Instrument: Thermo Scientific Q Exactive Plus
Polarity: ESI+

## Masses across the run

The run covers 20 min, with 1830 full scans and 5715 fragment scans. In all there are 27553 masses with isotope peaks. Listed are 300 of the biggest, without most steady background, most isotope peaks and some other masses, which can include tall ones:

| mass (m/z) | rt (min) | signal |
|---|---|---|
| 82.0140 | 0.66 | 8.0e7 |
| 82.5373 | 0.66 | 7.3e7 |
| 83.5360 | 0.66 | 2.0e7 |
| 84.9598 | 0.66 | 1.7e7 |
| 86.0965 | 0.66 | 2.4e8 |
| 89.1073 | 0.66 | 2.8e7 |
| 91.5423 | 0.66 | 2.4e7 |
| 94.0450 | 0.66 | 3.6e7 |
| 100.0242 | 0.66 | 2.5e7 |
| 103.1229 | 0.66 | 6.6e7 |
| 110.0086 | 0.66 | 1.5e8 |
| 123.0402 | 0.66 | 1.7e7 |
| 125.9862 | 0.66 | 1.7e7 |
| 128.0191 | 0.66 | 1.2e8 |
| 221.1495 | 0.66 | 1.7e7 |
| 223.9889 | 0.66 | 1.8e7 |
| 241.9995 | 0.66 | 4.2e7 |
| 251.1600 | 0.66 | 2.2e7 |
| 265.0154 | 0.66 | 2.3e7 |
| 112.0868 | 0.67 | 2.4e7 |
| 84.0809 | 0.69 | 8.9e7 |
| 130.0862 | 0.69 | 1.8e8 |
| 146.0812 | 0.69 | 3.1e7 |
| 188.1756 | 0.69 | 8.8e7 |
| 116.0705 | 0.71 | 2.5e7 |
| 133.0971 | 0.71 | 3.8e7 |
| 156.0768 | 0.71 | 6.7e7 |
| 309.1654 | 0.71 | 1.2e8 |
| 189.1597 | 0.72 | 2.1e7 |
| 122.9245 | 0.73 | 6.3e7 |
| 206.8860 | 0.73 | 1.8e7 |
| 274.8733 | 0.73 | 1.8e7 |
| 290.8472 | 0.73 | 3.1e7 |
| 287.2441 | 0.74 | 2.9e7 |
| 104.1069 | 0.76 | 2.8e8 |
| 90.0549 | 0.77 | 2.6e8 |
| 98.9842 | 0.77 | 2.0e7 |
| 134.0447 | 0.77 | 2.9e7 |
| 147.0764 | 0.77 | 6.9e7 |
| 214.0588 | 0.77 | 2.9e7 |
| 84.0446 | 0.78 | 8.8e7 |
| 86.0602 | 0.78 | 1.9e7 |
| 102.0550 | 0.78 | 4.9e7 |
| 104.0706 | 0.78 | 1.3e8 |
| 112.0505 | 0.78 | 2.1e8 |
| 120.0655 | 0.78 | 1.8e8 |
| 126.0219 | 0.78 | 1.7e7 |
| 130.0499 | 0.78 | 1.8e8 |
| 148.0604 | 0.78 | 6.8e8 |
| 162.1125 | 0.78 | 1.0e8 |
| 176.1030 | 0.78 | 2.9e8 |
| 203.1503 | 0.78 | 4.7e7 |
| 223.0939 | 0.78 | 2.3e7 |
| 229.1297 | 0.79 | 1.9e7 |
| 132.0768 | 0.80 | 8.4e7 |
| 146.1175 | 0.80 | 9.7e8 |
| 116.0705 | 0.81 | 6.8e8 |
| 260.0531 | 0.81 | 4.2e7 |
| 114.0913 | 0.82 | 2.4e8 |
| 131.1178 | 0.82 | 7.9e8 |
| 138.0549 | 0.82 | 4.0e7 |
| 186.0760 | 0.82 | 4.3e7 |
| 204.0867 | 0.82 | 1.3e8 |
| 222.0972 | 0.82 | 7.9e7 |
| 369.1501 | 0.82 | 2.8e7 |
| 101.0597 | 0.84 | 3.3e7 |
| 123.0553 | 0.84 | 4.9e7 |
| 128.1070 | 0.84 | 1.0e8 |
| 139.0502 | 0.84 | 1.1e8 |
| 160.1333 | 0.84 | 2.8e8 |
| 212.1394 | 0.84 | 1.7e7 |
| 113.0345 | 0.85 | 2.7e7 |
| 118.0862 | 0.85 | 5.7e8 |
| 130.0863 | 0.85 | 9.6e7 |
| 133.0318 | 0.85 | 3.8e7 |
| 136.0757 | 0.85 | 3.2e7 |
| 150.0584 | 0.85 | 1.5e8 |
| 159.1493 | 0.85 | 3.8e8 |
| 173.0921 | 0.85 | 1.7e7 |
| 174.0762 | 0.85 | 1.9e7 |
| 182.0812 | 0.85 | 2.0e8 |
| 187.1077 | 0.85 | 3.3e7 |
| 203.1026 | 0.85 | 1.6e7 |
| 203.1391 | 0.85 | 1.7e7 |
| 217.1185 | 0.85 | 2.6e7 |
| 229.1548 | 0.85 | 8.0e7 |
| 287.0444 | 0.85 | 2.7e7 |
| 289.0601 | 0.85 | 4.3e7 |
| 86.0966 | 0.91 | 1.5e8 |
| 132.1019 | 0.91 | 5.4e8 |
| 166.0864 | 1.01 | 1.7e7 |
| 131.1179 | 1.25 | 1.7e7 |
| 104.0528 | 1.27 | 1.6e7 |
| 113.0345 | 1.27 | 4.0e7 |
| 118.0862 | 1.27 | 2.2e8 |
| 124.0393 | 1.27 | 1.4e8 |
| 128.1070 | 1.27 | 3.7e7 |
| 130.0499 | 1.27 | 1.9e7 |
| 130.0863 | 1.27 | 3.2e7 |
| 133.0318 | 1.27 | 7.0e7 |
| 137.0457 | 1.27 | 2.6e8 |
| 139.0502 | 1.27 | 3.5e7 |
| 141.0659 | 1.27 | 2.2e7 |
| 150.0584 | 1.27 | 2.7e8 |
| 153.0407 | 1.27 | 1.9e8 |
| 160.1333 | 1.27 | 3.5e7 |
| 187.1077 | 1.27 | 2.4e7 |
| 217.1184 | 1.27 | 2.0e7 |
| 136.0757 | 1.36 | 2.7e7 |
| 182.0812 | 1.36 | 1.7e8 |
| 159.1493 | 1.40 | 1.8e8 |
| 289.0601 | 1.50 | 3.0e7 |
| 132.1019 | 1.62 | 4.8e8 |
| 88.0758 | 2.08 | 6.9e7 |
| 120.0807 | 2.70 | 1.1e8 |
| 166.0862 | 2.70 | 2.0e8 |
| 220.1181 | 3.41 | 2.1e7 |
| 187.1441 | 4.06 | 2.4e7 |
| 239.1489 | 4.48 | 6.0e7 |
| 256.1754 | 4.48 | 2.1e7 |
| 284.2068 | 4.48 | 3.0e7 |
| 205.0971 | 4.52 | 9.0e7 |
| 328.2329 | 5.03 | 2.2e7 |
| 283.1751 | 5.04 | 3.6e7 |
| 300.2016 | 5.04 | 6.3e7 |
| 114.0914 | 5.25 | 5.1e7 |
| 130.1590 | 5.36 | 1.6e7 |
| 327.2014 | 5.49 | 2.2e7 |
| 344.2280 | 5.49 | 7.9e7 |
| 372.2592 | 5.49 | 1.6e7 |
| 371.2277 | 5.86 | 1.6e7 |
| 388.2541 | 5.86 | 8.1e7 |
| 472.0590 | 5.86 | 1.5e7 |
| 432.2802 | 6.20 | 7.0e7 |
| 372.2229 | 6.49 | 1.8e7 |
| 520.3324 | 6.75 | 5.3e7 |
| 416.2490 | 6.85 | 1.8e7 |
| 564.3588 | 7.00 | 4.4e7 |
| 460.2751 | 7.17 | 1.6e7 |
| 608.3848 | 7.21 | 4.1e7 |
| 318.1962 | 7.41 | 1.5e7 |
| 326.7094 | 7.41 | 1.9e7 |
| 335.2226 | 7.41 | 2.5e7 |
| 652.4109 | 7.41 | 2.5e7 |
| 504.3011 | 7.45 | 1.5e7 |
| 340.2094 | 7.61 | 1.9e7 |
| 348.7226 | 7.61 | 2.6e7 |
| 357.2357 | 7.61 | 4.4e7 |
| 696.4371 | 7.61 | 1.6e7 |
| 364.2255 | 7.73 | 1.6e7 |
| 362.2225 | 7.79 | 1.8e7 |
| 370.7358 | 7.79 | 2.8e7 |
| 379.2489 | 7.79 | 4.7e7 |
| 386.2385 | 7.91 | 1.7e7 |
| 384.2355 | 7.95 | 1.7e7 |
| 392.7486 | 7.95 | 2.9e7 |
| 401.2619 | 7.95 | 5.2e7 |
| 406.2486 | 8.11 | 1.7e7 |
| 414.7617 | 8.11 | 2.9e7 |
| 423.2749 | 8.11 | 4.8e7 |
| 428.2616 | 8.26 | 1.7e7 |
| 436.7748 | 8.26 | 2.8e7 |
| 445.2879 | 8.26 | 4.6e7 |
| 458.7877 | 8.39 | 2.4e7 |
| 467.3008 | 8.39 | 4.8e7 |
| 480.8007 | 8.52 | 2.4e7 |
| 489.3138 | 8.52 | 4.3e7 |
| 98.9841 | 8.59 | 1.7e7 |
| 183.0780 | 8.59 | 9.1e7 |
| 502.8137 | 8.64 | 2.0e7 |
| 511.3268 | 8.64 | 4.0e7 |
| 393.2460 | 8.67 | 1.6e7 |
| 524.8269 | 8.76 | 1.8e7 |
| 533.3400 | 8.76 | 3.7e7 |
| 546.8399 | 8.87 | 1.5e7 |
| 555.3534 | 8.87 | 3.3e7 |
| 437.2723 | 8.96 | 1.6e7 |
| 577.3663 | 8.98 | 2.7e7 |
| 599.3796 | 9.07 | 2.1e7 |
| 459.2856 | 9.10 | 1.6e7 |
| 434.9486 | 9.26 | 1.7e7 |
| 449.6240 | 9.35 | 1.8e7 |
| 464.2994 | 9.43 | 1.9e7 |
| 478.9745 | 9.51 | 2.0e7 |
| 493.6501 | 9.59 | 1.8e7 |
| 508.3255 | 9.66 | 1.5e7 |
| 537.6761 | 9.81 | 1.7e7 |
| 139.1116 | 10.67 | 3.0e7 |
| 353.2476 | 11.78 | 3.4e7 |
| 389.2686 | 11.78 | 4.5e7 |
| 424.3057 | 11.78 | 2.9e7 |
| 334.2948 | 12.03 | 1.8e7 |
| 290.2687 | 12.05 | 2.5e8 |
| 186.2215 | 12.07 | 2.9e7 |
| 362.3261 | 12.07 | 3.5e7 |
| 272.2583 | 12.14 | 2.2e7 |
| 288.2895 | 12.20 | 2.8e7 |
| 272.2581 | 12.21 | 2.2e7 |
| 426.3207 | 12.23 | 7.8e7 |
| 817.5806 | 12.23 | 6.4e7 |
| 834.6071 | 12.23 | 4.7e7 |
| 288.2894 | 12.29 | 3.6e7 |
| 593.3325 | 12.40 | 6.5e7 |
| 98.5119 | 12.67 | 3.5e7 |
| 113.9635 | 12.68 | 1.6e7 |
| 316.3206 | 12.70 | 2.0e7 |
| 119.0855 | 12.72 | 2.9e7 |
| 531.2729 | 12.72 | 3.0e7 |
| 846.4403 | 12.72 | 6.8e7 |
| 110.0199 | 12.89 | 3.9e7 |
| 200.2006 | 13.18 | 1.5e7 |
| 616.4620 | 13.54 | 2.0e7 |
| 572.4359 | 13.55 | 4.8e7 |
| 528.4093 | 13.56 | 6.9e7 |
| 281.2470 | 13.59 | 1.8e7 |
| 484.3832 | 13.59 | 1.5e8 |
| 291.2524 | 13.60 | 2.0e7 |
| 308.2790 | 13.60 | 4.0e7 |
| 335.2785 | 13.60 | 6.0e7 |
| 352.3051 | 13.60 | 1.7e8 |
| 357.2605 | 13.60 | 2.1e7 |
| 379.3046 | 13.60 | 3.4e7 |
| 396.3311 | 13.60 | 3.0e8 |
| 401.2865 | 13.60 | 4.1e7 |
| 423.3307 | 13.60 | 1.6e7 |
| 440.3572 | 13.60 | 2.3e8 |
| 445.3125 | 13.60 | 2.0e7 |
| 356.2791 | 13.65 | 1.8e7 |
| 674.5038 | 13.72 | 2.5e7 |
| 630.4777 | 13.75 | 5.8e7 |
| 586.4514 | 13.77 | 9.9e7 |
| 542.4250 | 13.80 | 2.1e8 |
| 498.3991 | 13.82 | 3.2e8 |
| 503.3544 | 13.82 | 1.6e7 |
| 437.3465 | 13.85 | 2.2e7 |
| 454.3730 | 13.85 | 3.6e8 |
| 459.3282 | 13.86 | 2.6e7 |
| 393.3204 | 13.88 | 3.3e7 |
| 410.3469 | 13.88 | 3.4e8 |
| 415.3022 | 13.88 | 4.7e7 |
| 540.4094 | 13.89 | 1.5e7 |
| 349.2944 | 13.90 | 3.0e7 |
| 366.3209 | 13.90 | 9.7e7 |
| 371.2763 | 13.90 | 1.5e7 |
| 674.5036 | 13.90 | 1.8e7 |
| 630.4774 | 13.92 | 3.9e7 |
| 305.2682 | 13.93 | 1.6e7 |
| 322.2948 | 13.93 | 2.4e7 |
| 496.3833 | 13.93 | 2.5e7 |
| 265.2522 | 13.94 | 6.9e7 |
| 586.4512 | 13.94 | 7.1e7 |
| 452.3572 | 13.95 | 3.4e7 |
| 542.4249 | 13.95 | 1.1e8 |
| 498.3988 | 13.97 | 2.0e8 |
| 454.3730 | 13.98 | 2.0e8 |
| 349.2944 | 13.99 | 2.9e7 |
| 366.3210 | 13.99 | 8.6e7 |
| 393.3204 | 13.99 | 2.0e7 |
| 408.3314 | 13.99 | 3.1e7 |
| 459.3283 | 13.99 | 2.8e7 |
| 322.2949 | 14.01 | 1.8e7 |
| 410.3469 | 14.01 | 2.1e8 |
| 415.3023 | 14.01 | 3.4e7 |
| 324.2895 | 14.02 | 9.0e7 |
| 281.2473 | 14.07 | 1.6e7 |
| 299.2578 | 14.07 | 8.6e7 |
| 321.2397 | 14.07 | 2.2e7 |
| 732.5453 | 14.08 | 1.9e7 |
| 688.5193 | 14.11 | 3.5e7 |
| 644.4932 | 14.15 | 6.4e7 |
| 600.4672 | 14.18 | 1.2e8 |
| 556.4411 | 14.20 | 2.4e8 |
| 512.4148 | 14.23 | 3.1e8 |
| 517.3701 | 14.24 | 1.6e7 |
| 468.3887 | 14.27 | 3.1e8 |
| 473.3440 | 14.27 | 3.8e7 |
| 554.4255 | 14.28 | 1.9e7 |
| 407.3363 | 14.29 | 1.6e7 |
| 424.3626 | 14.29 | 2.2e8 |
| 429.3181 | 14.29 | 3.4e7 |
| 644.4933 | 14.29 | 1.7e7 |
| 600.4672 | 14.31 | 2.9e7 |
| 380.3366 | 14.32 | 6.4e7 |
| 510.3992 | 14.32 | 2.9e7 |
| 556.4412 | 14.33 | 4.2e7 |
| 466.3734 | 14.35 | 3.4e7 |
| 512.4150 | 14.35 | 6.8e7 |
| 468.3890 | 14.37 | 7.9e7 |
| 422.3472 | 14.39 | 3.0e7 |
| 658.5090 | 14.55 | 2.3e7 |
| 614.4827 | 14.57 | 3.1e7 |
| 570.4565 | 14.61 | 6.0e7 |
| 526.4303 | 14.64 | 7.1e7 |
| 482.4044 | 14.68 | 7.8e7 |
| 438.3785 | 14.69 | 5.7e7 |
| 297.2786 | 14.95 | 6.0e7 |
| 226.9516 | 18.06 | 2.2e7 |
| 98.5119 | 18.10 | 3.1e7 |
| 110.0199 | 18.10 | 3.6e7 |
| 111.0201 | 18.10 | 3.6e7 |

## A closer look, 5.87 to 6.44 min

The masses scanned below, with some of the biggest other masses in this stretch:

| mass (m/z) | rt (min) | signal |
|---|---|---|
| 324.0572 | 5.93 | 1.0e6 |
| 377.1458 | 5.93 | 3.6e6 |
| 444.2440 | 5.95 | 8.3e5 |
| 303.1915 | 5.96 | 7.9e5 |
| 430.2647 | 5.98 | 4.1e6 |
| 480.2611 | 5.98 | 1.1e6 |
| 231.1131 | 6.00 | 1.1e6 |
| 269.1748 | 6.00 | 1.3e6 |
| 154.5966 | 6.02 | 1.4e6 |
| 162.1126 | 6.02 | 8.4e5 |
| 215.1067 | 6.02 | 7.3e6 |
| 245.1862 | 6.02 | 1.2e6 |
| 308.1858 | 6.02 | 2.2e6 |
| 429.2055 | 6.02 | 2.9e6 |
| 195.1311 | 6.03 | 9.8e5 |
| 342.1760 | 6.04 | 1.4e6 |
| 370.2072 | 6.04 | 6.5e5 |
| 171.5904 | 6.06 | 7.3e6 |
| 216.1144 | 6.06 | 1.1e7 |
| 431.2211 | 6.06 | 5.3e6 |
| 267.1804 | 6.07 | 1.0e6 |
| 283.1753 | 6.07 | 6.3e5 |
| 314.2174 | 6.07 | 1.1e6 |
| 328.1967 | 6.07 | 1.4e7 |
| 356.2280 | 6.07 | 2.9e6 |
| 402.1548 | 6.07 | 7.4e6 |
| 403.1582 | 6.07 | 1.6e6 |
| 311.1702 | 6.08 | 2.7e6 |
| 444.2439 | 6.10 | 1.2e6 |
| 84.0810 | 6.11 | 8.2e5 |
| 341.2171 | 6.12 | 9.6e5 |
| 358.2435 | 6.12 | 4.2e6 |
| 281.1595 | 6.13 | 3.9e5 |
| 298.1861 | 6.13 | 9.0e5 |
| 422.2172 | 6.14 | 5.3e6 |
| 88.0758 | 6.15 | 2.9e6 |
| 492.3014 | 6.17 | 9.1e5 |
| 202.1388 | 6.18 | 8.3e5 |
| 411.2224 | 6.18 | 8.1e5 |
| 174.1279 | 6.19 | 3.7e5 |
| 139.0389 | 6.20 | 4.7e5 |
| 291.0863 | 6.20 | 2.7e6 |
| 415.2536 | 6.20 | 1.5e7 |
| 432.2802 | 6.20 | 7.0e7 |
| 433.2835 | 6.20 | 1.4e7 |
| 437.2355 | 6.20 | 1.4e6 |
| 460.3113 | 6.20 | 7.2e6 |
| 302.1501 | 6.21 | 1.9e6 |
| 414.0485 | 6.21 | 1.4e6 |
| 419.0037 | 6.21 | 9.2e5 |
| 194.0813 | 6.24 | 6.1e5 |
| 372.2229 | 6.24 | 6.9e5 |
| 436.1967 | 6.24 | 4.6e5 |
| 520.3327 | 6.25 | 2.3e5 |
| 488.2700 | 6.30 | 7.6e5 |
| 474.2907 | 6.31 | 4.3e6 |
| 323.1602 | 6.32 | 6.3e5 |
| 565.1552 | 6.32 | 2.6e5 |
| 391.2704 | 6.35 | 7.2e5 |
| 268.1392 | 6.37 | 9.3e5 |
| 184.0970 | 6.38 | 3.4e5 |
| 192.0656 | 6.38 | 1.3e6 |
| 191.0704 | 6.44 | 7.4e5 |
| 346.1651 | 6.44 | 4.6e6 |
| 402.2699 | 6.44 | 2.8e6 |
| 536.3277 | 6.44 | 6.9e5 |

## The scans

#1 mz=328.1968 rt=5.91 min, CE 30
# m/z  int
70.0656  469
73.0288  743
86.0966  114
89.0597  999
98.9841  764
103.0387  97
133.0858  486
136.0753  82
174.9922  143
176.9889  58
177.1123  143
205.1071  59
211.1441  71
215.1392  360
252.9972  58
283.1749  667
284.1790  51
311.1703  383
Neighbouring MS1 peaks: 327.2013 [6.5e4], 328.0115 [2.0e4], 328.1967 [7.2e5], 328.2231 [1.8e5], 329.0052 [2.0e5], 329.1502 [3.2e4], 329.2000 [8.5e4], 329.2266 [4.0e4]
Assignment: Ion formula C13H30NO8+; adduct and structure open. (p = 0.97).
Annotated peaks:
- 73.0288 = C3H5O2+
- 89.0597 = C4H9O2+
- 103.0387 = C4H7O3+
- 177.1123 = C8H17O4+ (loss of C5H13NO4)
- 283.1749 = C12H27O7+ (loss of CH3NO)
- 311.1703 = C13H27O8+ (loss of NH3)

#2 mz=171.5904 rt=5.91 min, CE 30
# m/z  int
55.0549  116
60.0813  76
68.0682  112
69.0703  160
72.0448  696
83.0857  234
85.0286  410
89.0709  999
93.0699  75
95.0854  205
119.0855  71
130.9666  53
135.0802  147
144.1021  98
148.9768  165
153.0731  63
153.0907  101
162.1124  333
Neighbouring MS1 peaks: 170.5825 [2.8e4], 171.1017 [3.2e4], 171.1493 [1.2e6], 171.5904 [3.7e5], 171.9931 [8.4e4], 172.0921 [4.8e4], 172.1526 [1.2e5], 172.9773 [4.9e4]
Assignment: No formula scored well. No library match. The spectrum may be mixed.

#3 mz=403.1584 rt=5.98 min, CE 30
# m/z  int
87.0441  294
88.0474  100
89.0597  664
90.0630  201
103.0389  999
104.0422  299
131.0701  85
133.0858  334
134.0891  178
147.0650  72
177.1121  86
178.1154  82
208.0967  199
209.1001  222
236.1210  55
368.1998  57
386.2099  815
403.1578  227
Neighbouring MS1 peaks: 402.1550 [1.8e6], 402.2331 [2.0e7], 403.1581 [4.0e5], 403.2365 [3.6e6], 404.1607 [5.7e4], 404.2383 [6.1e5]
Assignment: [M+H]+ of C21H23NO7; a weak lead is COc1ccc2c(c1OC)C(=O)OC2C1c2c(cc(O)c(O)c2OC)CCN1C or something close to it. The selected precursor is its M+1 isotope peak. (p = 0.50) The spectrum may be mixed.

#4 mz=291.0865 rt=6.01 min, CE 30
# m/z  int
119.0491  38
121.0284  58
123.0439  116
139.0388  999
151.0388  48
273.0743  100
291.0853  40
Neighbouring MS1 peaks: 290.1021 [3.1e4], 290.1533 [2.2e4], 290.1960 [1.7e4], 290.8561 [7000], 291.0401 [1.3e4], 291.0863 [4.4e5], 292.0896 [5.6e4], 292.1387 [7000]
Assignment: Likely epicatechin, Oc1cc(O)c2c(c1)OC(c1ccc(O)c(O)c1)C(O)C2 (C15H14O6, [M+H]+). (p = 0.79). Class: Flavonoids.
Annotated peaks:
- 121.0284 = C7H5O2+ (loss of C8H10O4)
- 123.0439 = C7H7O2+ (loss of C8H8O4)
- 139.0388 = C7H7O3+ (loss of C8H8O3)
- 151.0388 = C8H7O3+ (loss of C7H8O3)
- 291.0853 = C15H15O6+ precursor
Ranked candidates for C15H14O6 [M+H]+:
- epicatechin, Oc1cc(O)c2c(c1)OC(c1ccc(O)c(O)c1)C(O)C2: 0.79
- none of these: 0.21

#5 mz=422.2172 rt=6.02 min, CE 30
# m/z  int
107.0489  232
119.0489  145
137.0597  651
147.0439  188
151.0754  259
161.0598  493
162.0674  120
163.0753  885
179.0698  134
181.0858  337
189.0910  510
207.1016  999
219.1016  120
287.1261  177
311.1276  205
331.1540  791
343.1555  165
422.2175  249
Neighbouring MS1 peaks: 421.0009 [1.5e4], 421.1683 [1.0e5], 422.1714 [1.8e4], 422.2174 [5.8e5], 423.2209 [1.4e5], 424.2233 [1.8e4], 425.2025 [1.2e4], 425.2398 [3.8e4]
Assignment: Ion C22H32NO7+, likely [M+NH4]+ of C22H28O7; structure open. (p = 0.96).
Annotated peaks:
- 107.0489 = C7H7O+
- 119.0489 = C8H7O+
- 137.0597 = C8H9O2+
- 147.0439 = C9H7O2+
- 151.0754 = C9H11O2+
- 161.0598 = C10H9O2+
- 162.0674 = C10H10O2+•
- 163.0753 = C10H11O2+
- 179.0698 = C10H11O3+
- 181.0858 = C10H13O3+
- 189.0910 = C12H13O2+
- 207.1016 = C12H15O3+
- 219.1016 = C13H15O3+
- 311.1276 = C19H19O4+
- 331.1540 = C19H23O5+ (loss of C3H9NO2)
- 343.1555 = C20H23O5+
- 422.2175 = C22H32NO7+ precursor

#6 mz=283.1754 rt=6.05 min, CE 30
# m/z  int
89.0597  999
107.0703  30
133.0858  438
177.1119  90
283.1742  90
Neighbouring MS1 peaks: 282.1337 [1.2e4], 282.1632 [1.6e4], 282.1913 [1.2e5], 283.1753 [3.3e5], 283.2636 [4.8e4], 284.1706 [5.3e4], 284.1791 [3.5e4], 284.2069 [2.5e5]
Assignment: Comes out with scan 1, whose fragments include this mass, so it may be a piece formed before the scan. From this scan alone: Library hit: Hexaethylene glycol; C12H26O7; [M+H]+; OCCOCCOCCOCCOCCOCCO. Class: Organooxygen compounds.
Annotated peaks:
- 89.0597 = C4H9O2+ (loss of C8H18O5)
- 177.1119 = C8H17O4+ (loss of C4H10O3)
- 283.1742 = C12H27O7+ precursor

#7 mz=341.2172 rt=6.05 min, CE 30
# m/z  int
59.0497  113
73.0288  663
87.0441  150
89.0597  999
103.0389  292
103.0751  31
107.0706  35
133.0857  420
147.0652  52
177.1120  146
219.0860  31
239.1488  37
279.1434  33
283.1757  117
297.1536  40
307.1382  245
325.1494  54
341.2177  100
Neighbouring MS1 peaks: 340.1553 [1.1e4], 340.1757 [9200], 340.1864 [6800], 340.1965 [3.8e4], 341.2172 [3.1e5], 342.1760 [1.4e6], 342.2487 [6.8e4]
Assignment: Tentative composition C15H33O8+. (p = 0.85). Class: Organooxygen compounds.
Annotated peaks:
- 59.0497 = C3H7O+
- 73.0288 = C3H5O2+
- 87.0441 = C4H7O2+
- 89.0597 = C4H9O2+
- 103.0389 = C4H7O3+
- 147.0652 = C6H11O4+
- 177.1120 = C8H17O4+ (loss of C7H16O4)
- 283.1757 = C12H27O7+ (loss of C3H6O)
- 297.1536 = C12H25O8+ (loss of C3H8)
- 341.2177 = C15H33O8+ precursor

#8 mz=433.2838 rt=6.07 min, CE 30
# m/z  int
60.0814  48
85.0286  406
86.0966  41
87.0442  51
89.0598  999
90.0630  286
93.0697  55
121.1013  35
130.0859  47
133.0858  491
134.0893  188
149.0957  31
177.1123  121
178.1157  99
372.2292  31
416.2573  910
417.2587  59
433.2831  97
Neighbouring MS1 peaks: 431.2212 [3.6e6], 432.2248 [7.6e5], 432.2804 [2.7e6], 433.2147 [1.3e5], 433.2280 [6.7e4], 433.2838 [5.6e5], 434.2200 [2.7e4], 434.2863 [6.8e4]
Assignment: Likely Nonaethylene glycol, OCCOCCOCCOCCOCCOCCOCCOCCOCCO (C18H38O10, [M+NH4]+). (p = 0.82) Class: Organooxygen compounds. The selected precursor is its M+1 isotope peak.

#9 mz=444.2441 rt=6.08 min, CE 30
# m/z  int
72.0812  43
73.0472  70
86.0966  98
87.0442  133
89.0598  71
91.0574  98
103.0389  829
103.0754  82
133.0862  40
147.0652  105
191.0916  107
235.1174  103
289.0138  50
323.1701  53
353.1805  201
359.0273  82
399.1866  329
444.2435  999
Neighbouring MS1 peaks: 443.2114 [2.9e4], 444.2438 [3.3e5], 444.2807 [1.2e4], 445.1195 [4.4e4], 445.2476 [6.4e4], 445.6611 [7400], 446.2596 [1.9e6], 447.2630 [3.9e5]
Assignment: Ion C18H38NO11+, likely [M+NH4]+ of C18H34O11; structure open. (p = 0.93). Class: Carboxylic acids and derivatives.
Annotated peaks:
- 87.0442 = C4H7O2+
- 89.0598 = C4H9O2+
- 103.0389 = C4H7O3+
- 103.0754 = C5H11O2+
- 147.0652 = C6H11O4+
- 191.0916 = C8H15O5+
- 235.1174 = C10H19O6+
- 323.1701 = C14H27O8+ (loss of C4H11NO3)
- 353.1805 = C15H29O9+ (loss of C3H9NO2)
- 399.1866 = C16H31O11+ (loss of C2H7N)
- 444.2435 = C18H38NO11+ precursor
Ranked candidates for C18H34O11 [M+NH4]+:
- CCOC(=O)COCCOCCOCCOCCOCCOCCOCC(=O)O (in silico): 0.12
- COC(=O)COCCOCCOCCOCCOCCOCCOCC(=O)OC: 0.05
- COC(=O)CCOCCOCCOCCOCCOCCOCCOCC(=O)O: 0.05
- none of these: 0.78

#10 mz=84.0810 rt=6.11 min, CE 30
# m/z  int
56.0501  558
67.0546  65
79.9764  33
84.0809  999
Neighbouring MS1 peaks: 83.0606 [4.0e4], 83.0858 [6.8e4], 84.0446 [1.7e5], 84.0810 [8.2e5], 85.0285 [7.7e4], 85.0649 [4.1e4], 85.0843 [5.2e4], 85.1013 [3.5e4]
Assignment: Ion formula C5H10N+; adduct and structure open. (p = 0.92).
Annotated peaks:
- 56.0501 = C3H6N+ (loss of C2H4)
- 67.0546 = C5H7+ (loss of NH3)
- 84.0809 = C5H10N+ precursor
Ranked candidates for C5H9N [M+H]+:
- 2-ethylidenecyclopropan-1-amine, CC=C1CC1N: 0.12
- 1,2,3,6-Tetrahydropyridine, C1=CCNCC1: 0.08
- 2-Methylbutyronitrile, CCC(C)C#N: 0.06
- none of these: 0.74

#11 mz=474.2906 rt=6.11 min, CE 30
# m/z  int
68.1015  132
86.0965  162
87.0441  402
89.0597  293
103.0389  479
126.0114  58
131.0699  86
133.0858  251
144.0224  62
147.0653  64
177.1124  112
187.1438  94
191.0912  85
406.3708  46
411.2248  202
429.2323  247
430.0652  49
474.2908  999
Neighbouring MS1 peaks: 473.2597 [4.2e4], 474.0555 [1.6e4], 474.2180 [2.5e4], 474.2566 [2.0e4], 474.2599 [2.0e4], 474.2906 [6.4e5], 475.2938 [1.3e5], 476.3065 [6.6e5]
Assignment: Ion formula C20H44NO11+; adduct and structure open. (p = 0.96).
Annotated peaks:
- 87.0441 = C4H7O2+
- 89.0597 = C4H9O2+
- 103.0389 = C4H7O3+
- 131.0699 = C6H11O3+
- 147.0653 = C6H11O4+
- 177.1124 = C8H17O4+
- 191.0912 = C8H15O5+
- 429.2323 = C18H37O11+ (loss of C2H7N)
- 474.2908 = C20H44NO11+ precursor

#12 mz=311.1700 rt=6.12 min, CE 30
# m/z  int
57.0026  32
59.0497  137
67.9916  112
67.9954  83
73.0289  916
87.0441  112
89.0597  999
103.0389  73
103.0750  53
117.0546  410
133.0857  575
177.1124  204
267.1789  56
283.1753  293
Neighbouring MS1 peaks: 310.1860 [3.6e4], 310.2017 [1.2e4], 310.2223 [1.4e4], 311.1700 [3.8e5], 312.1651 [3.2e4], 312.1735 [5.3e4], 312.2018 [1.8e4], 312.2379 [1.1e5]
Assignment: This mass peaks at the same time as that of scan 1, whose fragments include this mass, so it may be a piece broken off in the ion source. From this scan alone: Ion formula C13H27O8+; adduct and structure open. (p = 1.00). Class: Carboxylic acids and derivatives.
Annotated peaks:
- 59.0497 = C3H7O+
- 73.0289 = C3H5O2+
- 87.0441 = C4H7O2+
- 89.0597 = C4H9O2+
- 103.0389 = C4H7O3+
- 103.0750 = C5H11O2+
- 117.0546 = C5H9O3+ (loss of C8H18O5)
- 177.1124 = C8H17O4+ (loss of C5H10O4)
- 283.1753 = C12H27O7+ (loss of CO)

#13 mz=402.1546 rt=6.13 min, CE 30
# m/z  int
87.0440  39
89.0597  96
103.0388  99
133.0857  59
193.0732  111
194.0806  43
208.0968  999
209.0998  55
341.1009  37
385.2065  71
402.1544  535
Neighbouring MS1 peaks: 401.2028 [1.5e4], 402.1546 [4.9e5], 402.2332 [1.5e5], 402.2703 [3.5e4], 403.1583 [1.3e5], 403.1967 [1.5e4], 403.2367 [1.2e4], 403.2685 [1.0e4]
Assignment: Ion C21H24NO7+, likely [M+H]+ of C21H23NO7; structure open. (p = 0.90). Class: Tetrahydroisoquinolines.
Annotated peaks:
- 89.0597 = C4H9O2+
- 103.0388 = C4H7O3+
- 193.0732 = C10H11NO3+•
- 194.0806 = C10H12NO3+
- 208.0968 = C11H14NO3+ (loss of C10H10O4)
- 402.1544 = C21H24NO7+ precursor
Ranked candidates for C21H23NO7 [M+H]+:
- COc1ccc2c(c1OC)C(=O)OC2C1c2c(cc(O)c(O)c2OC)CCN1C: 0.44
- COc1ccc2c(c1OC)C(=O)OC2C1(C)NCCc2cc(O)c(O)c(OC)c21: 0.14
- none of these: 0.42

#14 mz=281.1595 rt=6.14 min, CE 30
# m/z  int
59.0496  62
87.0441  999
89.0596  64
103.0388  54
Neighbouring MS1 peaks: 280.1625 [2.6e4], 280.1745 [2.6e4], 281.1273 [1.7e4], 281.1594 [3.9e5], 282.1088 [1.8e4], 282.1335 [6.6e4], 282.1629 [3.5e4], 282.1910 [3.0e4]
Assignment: Ion C12H25O7+, likely [M+H]+ of C12H24O7; structure open. (p = 0.96).
Annotated peaks:
- 59.0496 = C3H7O+
- 87.0441 = C4H7O2+ (loss of C8H18O5)
- 89.0596 = C4H9O2+ (loss of C8H16O5)
- 103.0388 = C4H7O3+ (loss of C8H18O4)
Ranked candidates for C12H24O7 [M+H]+:
- CC(=O)OCCOCCOCCOCCOCCO (in silico): 0.20
- none of these: 0.80

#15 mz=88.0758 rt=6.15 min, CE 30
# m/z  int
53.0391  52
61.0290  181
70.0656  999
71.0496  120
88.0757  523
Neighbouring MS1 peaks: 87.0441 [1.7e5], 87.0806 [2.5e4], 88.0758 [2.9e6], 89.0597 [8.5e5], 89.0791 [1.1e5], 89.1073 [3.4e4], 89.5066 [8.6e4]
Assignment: Ion C4H10NO+, likely [M+H]+ of C4H9NO; structure open. (p = 0.95).
Annotated peaks:
- 53.0391 = C4H5+ (loss of H2O + NH3)
- 70.0656 = C4H8N+ (loss of H2O)
- 71.0496 = C4H7O+ (loss of NH3)
- 88.0757 = C4H10NO+ precursor
Ranked candidates for C4H9NO [M+H]+:
- 3-iminobutan-2-ol, CC(=N)C(C)O: 0.13
- 4-iminobutan-2-ol, CC(O)CC=N: 0.08
- 4-iminobutan-1-ol, N=CCCCO: 0.05
- none of these: 0.74

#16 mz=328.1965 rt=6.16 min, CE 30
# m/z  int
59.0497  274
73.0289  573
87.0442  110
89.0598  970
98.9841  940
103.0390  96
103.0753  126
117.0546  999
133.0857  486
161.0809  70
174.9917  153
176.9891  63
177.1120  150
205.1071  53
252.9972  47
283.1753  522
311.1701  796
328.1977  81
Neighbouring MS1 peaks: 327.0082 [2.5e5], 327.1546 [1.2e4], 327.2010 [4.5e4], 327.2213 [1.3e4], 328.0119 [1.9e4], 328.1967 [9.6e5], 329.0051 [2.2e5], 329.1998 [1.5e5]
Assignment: Ion C13H30NO8+, likely [M+NH4]+ of C13H26O8; structure open. (p = 0.95).
Annotated peaks:
- 59.0497 = C3H7O+
- 73.0289 = C3H5O2+
- 87.0442 = C4H7O2+
- 89.0598 = C4H9O2+
- 103.0390 = C4H7O3+
- 103.0753 = C5H11O2+
- 117.0546 = C5H9O3+
- 161.0809 = C7H13O4+
- 177.1120 = C8H17O4+ (loss of C5H13NO4)
- 283.1753 = C12H27O7+ (loss of CH3NO)
- 311.1701 = C13H27O8+ (loss of NH3)
- 328.1977 = C13H30NO8+ precursor
Ranked candidates for C13H26O8 [M+NH4]+:
- O=COCCOCCOCCOCCOCCOCCO: 0.45
- COC(=O)COCCOCCOCCOCCOCCO: 0.11
- none of these: 0.44

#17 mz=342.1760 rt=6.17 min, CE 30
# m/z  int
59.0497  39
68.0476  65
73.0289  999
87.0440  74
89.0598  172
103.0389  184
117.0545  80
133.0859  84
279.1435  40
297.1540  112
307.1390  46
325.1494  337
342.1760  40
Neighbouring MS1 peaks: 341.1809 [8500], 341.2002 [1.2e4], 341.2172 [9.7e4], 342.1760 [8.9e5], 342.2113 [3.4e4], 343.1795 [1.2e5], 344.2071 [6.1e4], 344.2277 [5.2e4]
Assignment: Tentative composition C13H28NO9+. (p = 0.75).
Annotated peaks:
- 73.0289 = C3H5O2+
- 87.0440 = C4H7O2+
- 89.0598 = C4H9O2+
- 103.0389 = C4H7O3+
- 117.0545 = C5H9O3+
- 279.1435 = C12H23O7+ (loss of CH5NO2)
- 297.1540 = C12H25O8+ (loss of CH3NO)
- 307.1390 = C13H23O8+ (loss of H2O + NH3)
- 325.1494 = C13H25O9+ (loss of NH3)
- 342.1760 = C13H28NO9+ precursor

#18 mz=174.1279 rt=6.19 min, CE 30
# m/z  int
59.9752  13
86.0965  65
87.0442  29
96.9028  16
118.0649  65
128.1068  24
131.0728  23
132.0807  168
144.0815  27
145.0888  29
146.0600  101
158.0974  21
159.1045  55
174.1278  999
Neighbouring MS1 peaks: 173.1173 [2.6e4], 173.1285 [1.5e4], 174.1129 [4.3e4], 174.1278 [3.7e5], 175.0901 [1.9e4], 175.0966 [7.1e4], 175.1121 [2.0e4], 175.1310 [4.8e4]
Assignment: Ion formula C12H16N+; adduct and structure open. (p = 1.00).
Annotated peaks:
- 86.0965 = C5H12N+ (loss of C7H4)
- 118.0649 = C8H8N+ (loss of C4H8)
- 131.0728 = C9H9N+•
- 132.0807 = C9H10N+ (loss of C3H6)
- 144.0815 = C10H10N+ (loss of C2H6)
- 145.0888 = C10H11N+•
- 158.0974 = C11H12N+ (loss of CH4)
- 159.1045 = C11H13N+•
- 174.1278 = C12H16N+ precursor
Ranked candidates for C12H15N [M+H]+:
- 2,2,4-Trimethyl-1,2-dihydroquinoline, CC1=CC(C)(C)Nc2ccccc21: 0.18
- none of these: 0.82

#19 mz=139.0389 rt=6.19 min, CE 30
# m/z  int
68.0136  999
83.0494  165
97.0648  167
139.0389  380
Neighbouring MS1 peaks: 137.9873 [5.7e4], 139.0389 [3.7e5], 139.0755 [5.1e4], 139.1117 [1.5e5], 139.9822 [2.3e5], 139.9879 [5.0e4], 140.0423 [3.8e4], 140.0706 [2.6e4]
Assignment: Appears at about the same time as scan 4, whose fragments include this mass, so it may be a piece broken off in the ion source. Without that clue: Ion formula C7H7O3+; adduct and structure open. May be an in-source fragment. Some main peaks are unassigned, so the spectrum may be mixed.

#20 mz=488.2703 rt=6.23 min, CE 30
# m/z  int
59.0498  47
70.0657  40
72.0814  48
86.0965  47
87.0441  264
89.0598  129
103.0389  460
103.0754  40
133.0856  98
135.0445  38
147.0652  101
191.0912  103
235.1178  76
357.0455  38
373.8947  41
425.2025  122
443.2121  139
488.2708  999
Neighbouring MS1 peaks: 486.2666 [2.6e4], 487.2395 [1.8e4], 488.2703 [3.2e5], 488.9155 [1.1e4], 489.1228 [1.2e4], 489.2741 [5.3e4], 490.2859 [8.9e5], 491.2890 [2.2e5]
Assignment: Ion formula C20H42NO12+; adduct and structure open. (p = 0.97). Class: Carboxylic acids and derivatives.
Annotated peaks:
- 59.0498 = C3H7O+
- 87.0441 = C4H7O2+
- 89.0598 = C4H9O2+
- 103.0389 = C4H7O3+
- 103.0754 = C5H11O2+
- 135.0445 = C8H7O2+
- 147.0652 = C6H11O4+
- 191.0912 = C8H15O5+
- 235.1178 = C10H19O6+
- 425.2025 = C18H33O11+
- 443.2121 = C18H35O12+ (loss of C2H7N)
- 488.2708 = C20H42NO12+ precursor

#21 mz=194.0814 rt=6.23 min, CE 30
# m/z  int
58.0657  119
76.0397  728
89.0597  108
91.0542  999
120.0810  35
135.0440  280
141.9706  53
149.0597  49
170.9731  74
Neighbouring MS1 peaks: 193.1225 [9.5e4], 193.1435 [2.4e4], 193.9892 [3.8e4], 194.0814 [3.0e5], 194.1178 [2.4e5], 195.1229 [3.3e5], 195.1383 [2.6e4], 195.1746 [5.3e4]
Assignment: Phenylacetylglycine, O=C(O)CNC(=O)Cc1ccccc1; C10H11NO3, [M+H]+. No standard was run. (p = 0.92). Class: Carboxylic acids and derivatives.
Annotated peaks:
- 58.0657 = C3H8N+ (loss of C7H4O3)
- 76.0397 = C2H6NO2+ (loss of C8H6O)
- 89.0597 = C4H9O2+ (loss of C6H3NO)
- 91.0542 = C7H7+ benzyl/tropylium
- 135.0440 = C8H7O2+ (loss of C2H5NO)
- 149.0597 = C9H9O2+ (loss of CH3NO)
Ranked candidates for C10H11NO3 [M+H]+:
- Phenylacetylglycine, O=C(O)CNC(=O)Cc1ccccc1: 0.92
- none of these: 0.08

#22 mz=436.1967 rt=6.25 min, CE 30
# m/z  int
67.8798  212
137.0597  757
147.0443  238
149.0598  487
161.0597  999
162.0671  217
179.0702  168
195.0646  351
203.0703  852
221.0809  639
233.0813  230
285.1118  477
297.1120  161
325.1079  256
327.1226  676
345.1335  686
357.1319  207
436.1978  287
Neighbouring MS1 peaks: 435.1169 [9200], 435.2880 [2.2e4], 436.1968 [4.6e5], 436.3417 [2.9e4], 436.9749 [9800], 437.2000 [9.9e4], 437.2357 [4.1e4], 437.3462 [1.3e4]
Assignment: Ion formula C22H30NO8+; adduct and structure open. (p = 0.94).
Annotated peaks:
- 137.0597 = C8H9O2+
- 147.0443 = C9H7O2+
- 149.0598 = C9H9O2+
- 161.0597 = C10H9O2+
- 162.0671 = C10H10O2+•
- 179.0702 = C10H11O3+
- 195.0646 = C10H11O4+
- 203.0703 = C12H11O3+
- 221.0809 = C12H13O4+
- 233.0813 = C13H13O4+
- 285.1118 = C17H17O4+ (loss of C5H13NO4)
- 325.1079 = C19H17O5+
- 327.1226 = C19H19O5+
- 345.1335 = C19H21O6+ (loss of C3H9NO2)
- 357.1319 = C20H21O6+
- 436.1978 = C22H30NO8+ precursor

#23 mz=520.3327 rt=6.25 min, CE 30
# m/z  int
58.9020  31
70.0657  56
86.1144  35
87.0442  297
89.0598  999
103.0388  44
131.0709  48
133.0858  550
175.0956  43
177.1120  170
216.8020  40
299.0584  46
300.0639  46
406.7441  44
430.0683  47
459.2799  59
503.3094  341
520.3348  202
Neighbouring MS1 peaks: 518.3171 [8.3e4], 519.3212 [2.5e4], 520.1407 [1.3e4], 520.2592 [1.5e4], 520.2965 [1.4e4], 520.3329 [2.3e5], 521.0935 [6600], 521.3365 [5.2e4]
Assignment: undecaethylene glycol, OCCOCCOCCOCCOCCOCCOCCOCCOCCOCCOCCO; C22H46O12, [M+NH4]+. No standard was run. (p = 0.94). Class: Organooxygen compounds.
Annotated peaks:
- 87.0442 = C4H7O2+
- 89.0598 = C4H9O2+
- 103.0388 = C4H7O3+
- 131.0709 = C6H11O3+
- 175.0956 = C8H15O4+
- 177.1120 = C8H17O4+
- 459.2799 = C20H43O11+ (loss of C2H7NO)
- 520.3348 = C22H50NO12+ precursor
Ranked candidates for C22H46O12 [M+NH4]+:
- undecaethylene glycol, OCCOCCOCCOCCOCCOCCOCCOCCOCCOCCOCCO: 0.94
- none of these: 0.06

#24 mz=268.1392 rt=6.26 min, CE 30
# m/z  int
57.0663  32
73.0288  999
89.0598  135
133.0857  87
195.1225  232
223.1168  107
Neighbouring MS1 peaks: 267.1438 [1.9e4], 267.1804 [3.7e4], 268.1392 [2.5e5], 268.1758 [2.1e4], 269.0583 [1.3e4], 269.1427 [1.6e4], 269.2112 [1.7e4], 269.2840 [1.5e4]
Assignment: Ion formula C10H22NO7+; adduct and structure open. (p = 0.99). Class: Carboxylic acids and derivatives.
Annotated peaks:
- 73.0288 = C3H5O2+ (loss of C7H17NO5)
- 89.0598 = C4H9O2+ (loss of C6H13NO5)
- 195.1225 = C8H19O5+ (loss of C2H3NO2)
- 223.1168 = C9H19O6+ (loss of CH3NO)

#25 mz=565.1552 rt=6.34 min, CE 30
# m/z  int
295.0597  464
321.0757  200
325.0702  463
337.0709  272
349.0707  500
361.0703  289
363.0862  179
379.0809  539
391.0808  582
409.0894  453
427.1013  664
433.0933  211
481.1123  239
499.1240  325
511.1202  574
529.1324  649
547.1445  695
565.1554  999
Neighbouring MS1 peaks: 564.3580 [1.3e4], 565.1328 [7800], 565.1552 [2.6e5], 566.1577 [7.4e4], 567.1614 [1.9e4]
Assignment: [M+H]+ of C26H28O14. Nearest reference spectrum Isoschaftoside, O=c1cc(-c2ccc(O)cc2)oc2c(C3OC(CO)C(O)C(O)C3O)c(O)c(C3OCC(O)C(O)C3O)c(O)c12; the fit is partial, so an isomer is as likely. The isomer Schaftoside (O=c1cc(-c2ccc(O)cc2)oc2c(C3OCC(O)C(O)C3O)c(O)c(C3OC(CO)C(O)C(O)C3O)c(O)c12) fits about as well. Belongs to Phenylpropanoids and polyketides > Flavonoids.
Annotated peaks:
- 295.0597 = C17H11O5+
- 321.0757 = C19H13O5+
- 325.0702 = C18H13O6+
- 337.0709 = C19H13O6+
- 427.1013 = C22H19O9+ (loss of C4H10O5)
- 433.0933 = C24H17O8+
- 481.1123 = C25H21O10+
- 499.1240 = C25H23O11+
- 529.1324 = C26H25O12+ (loss of 2 H2O)
- 547.1445 = C26H27O13+ (loss of H2O)
- 565.1554 = C26H29O14+ precursor

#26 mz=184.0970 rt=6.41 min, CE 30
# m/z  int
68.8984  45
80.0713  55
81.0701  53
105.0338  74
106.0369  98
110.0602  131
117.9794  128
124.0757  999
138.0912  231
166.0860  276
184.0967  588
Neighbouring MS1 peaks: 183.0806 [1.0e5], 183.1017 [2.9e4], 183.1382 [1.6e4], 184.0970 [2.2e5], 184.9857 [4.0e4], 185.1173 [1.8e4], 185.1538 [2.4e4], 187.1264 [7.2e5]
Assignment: Ion C9H14NO3+, likely [M+H]+ of C9H13NO3; structure open. (p = 0.88).
Annotated peaks:
- 81.0701 = C6H9+ (loss of C3H5NO3)
- 105.0338 = C7H5O+
- 110.0602 = C6H8NO+ (loss of C3H6O2)
- 124.0757 = C7H10NO+ (loss of C2H4O2)
- 138.0912 = C8H12NO+ (loss of CH2O2)
- 166.0860 = C9H12NO2+ (loss of H2O)
- 184.0967 = C9H14NO3+ precursor
Ranked candidates for C9H13NO3 [M+H]+:
- CC1(C)OC(=O)C2C(=O)NCCC21: 0.07
- O=C(O)CC12CCCN1C(=O)CC2 (in silico): 0.04
- none of these: 0.89

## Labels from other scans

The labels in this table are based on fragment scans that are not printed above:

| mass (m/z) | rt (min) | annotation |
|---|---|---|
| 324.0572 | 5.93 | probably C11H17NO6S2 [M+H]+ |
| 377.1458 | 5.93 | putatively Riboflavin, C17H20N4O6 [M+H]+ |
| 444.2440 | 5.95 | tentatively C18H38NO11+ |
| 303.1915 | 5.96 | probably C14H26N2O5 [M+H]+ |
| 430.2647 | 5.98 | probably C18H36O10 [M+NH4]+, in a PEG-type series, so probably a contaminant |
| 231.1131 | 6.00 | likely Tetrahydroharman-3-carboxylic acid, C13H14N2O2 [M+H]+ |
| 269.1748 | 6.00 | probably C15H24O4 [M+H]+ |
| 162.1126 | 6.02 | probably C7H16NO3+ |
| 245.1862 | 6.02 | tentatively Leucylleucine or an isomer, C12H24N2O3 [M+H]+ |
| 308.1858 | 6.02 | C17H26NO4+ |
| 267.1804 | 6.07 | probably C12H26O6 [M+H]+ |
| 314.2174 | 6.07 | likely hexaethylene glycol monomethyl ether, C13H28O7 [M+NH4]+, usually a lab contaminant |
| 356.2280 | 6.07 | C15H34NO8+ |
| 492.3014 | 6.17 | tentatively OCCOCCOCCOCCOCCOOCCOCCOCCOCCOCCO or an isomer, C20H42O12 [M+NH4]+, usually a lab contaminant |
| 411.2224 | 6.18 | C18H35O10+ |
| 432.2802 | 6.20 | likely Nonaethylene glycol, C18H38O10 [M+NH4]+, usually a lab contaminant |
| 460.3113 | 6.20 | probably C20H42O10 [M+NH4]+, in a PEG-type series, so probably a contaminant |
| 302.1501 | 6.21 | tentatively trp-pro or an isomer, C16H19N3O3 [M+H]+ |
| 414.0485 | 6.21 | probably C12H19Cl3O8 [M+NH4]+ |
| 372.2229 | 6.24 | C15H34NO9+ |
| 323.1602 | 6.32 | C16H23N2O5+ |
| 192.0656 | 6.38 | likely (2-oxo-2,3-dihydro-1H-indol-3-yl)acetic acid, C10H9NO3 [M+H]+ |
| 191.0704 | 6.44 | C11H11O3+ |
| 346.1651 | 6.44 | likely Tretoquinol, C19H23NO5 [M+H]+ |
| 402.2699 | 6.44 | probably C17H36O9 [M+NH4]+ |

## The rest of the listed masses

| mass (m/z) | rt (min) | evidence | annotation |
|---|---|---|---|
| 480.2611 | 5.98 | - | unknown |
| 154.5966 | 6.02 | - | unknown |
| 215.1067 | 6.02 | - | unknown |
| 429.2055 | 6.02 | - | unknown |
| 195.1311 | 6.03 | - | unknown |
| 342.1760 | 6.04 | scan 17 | tentatively C13H28NO9+ |
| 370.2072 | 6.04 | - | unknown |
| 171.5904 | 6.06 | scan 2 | unknown |
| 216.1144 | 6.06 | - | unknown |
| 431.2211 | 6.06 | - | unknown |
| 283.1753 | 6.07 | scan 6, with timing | putatively Hexaethylene glycol, C12H26O7 [M+H]+, usually a lab contaminant, though it may just be an in-source fragment of the molecule that gives 328.1967 (C13H26O8) |
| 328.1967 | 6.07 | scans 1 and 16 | probably C13H26O8 [M+NH4]+, in a PEG-type series, so probably a contaminant |
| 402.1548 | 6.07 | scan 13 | probably C21H23NO7 [M+H]+ |
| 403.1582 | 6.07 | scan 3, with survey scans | probably an isotope peak of 402.1548 |
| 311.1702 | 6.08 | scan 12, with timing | probably [M+H]+ of the molecule that gives 328.1967 (C13H26O8), in a PEG-type series, so probably a contaminant |
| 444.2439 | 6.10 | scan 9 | probably C18H34O11 [M+NH4]+ |
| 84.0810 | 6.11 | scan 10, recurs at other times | C5H10N+ (perhaps background, or a peak's tail) |
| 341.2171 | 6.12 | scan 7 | tentatively C15H33O8+ |
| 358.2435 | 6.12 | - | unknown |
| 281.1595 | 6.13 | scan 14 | probably C12H24O7 [M+H]+ |
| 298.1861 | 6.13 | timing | probably [M+NH4]+ of the molecule that gives 281.1595 (C12H24O7) |
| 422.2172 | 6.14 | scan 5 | probably C22H28O7 [M+NH4]+ |
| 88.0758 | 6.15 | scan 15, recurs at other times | probably C4H9NO [M+H]+ (perhaps background, or a peak's tail) |
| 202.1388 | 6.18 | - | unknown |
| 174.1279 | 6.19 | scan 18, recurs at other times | C12H16N+ (perhaps background, or a peak's tail) |
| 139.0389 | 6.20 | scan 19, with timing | C7H7O3+, probably an in-source fragment of the molecule that gives 291.0863 (likely epicatechin) |
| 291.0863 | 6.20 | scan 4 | likely epicatechin, C15H14O6 [M+H]+ |
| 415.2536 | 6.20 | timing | probably [M+H]+ of the molecule that gives 432.2802 (likely Nonaethylene glycol), usually a lab contaminant |
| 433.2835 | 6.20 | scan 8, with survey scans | probably an isotope peak of 432.2802 |
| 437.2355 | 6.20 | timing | probably [M+Na]+ of the molecule that gives 432.2802 (likely Nonaethylene glycol), usually a lab contaminant |
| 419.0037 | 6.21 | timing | probably [M+Na]+ of the molecule that gives 414.0485 (C12H19Cl3O8) |
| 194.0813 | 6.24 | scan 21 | Phenylacetylglycine, C10H11NO3 [M+H]+ |
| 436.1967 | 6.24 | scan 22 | C22H30NO8+ |
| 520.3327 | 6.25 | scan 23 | undecaethylene glycol, C22H46O12 [M+NH4]+, usually a lab contaminant |
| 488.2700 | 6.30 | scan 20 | C20H42NO12+ |
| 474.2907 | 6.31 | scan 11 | C20H44NO11+, in a PEG-type series, so probably a contaminant |
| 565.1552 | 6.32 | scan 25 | tentatively Isoschaftoside or an isomer, C26H28O14 [M+H]+ |
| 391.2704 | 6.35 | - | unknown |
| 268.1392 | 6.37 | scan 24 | C10H22NO7+ |
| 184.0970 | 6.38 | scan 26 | probably C9H13NO3 [M+H]+ |
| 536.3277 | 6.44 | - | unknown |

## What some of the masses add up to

- At 6.07 min, 2 masses probably come from one molecule, C13H26O8, in a PEG-type series, so probably a contaminant: 328.1967 [M+NH4]+ and 311.1702 [M+H]+.
- At 6.13 min, 2 masses probably come from one molecule, C12H24O7: 281.1595 [M+H]+ and 298.1861 [M+NH4]+.
- At 6.20 min, 2 masses probably come from one molecule, likely epicatechin (C15H14O6): 291.0863 [M+H]+ and 139.0389 fragment.
- At 6.20 min, 3 masses probably come from one molecule, likely Nonaethylene glycol (C18H38O10), usually a lab contaminant: 432.2802 [M+NH4]+, 415.2536 [M+H]+ and 437.2355 [M+Na]+.
- At 6.21 min, 2 masses probably come from one molecule, C12H19Cl3O8: 414.0485 [M+NH4]+ and 419.0037 [M+Na]+.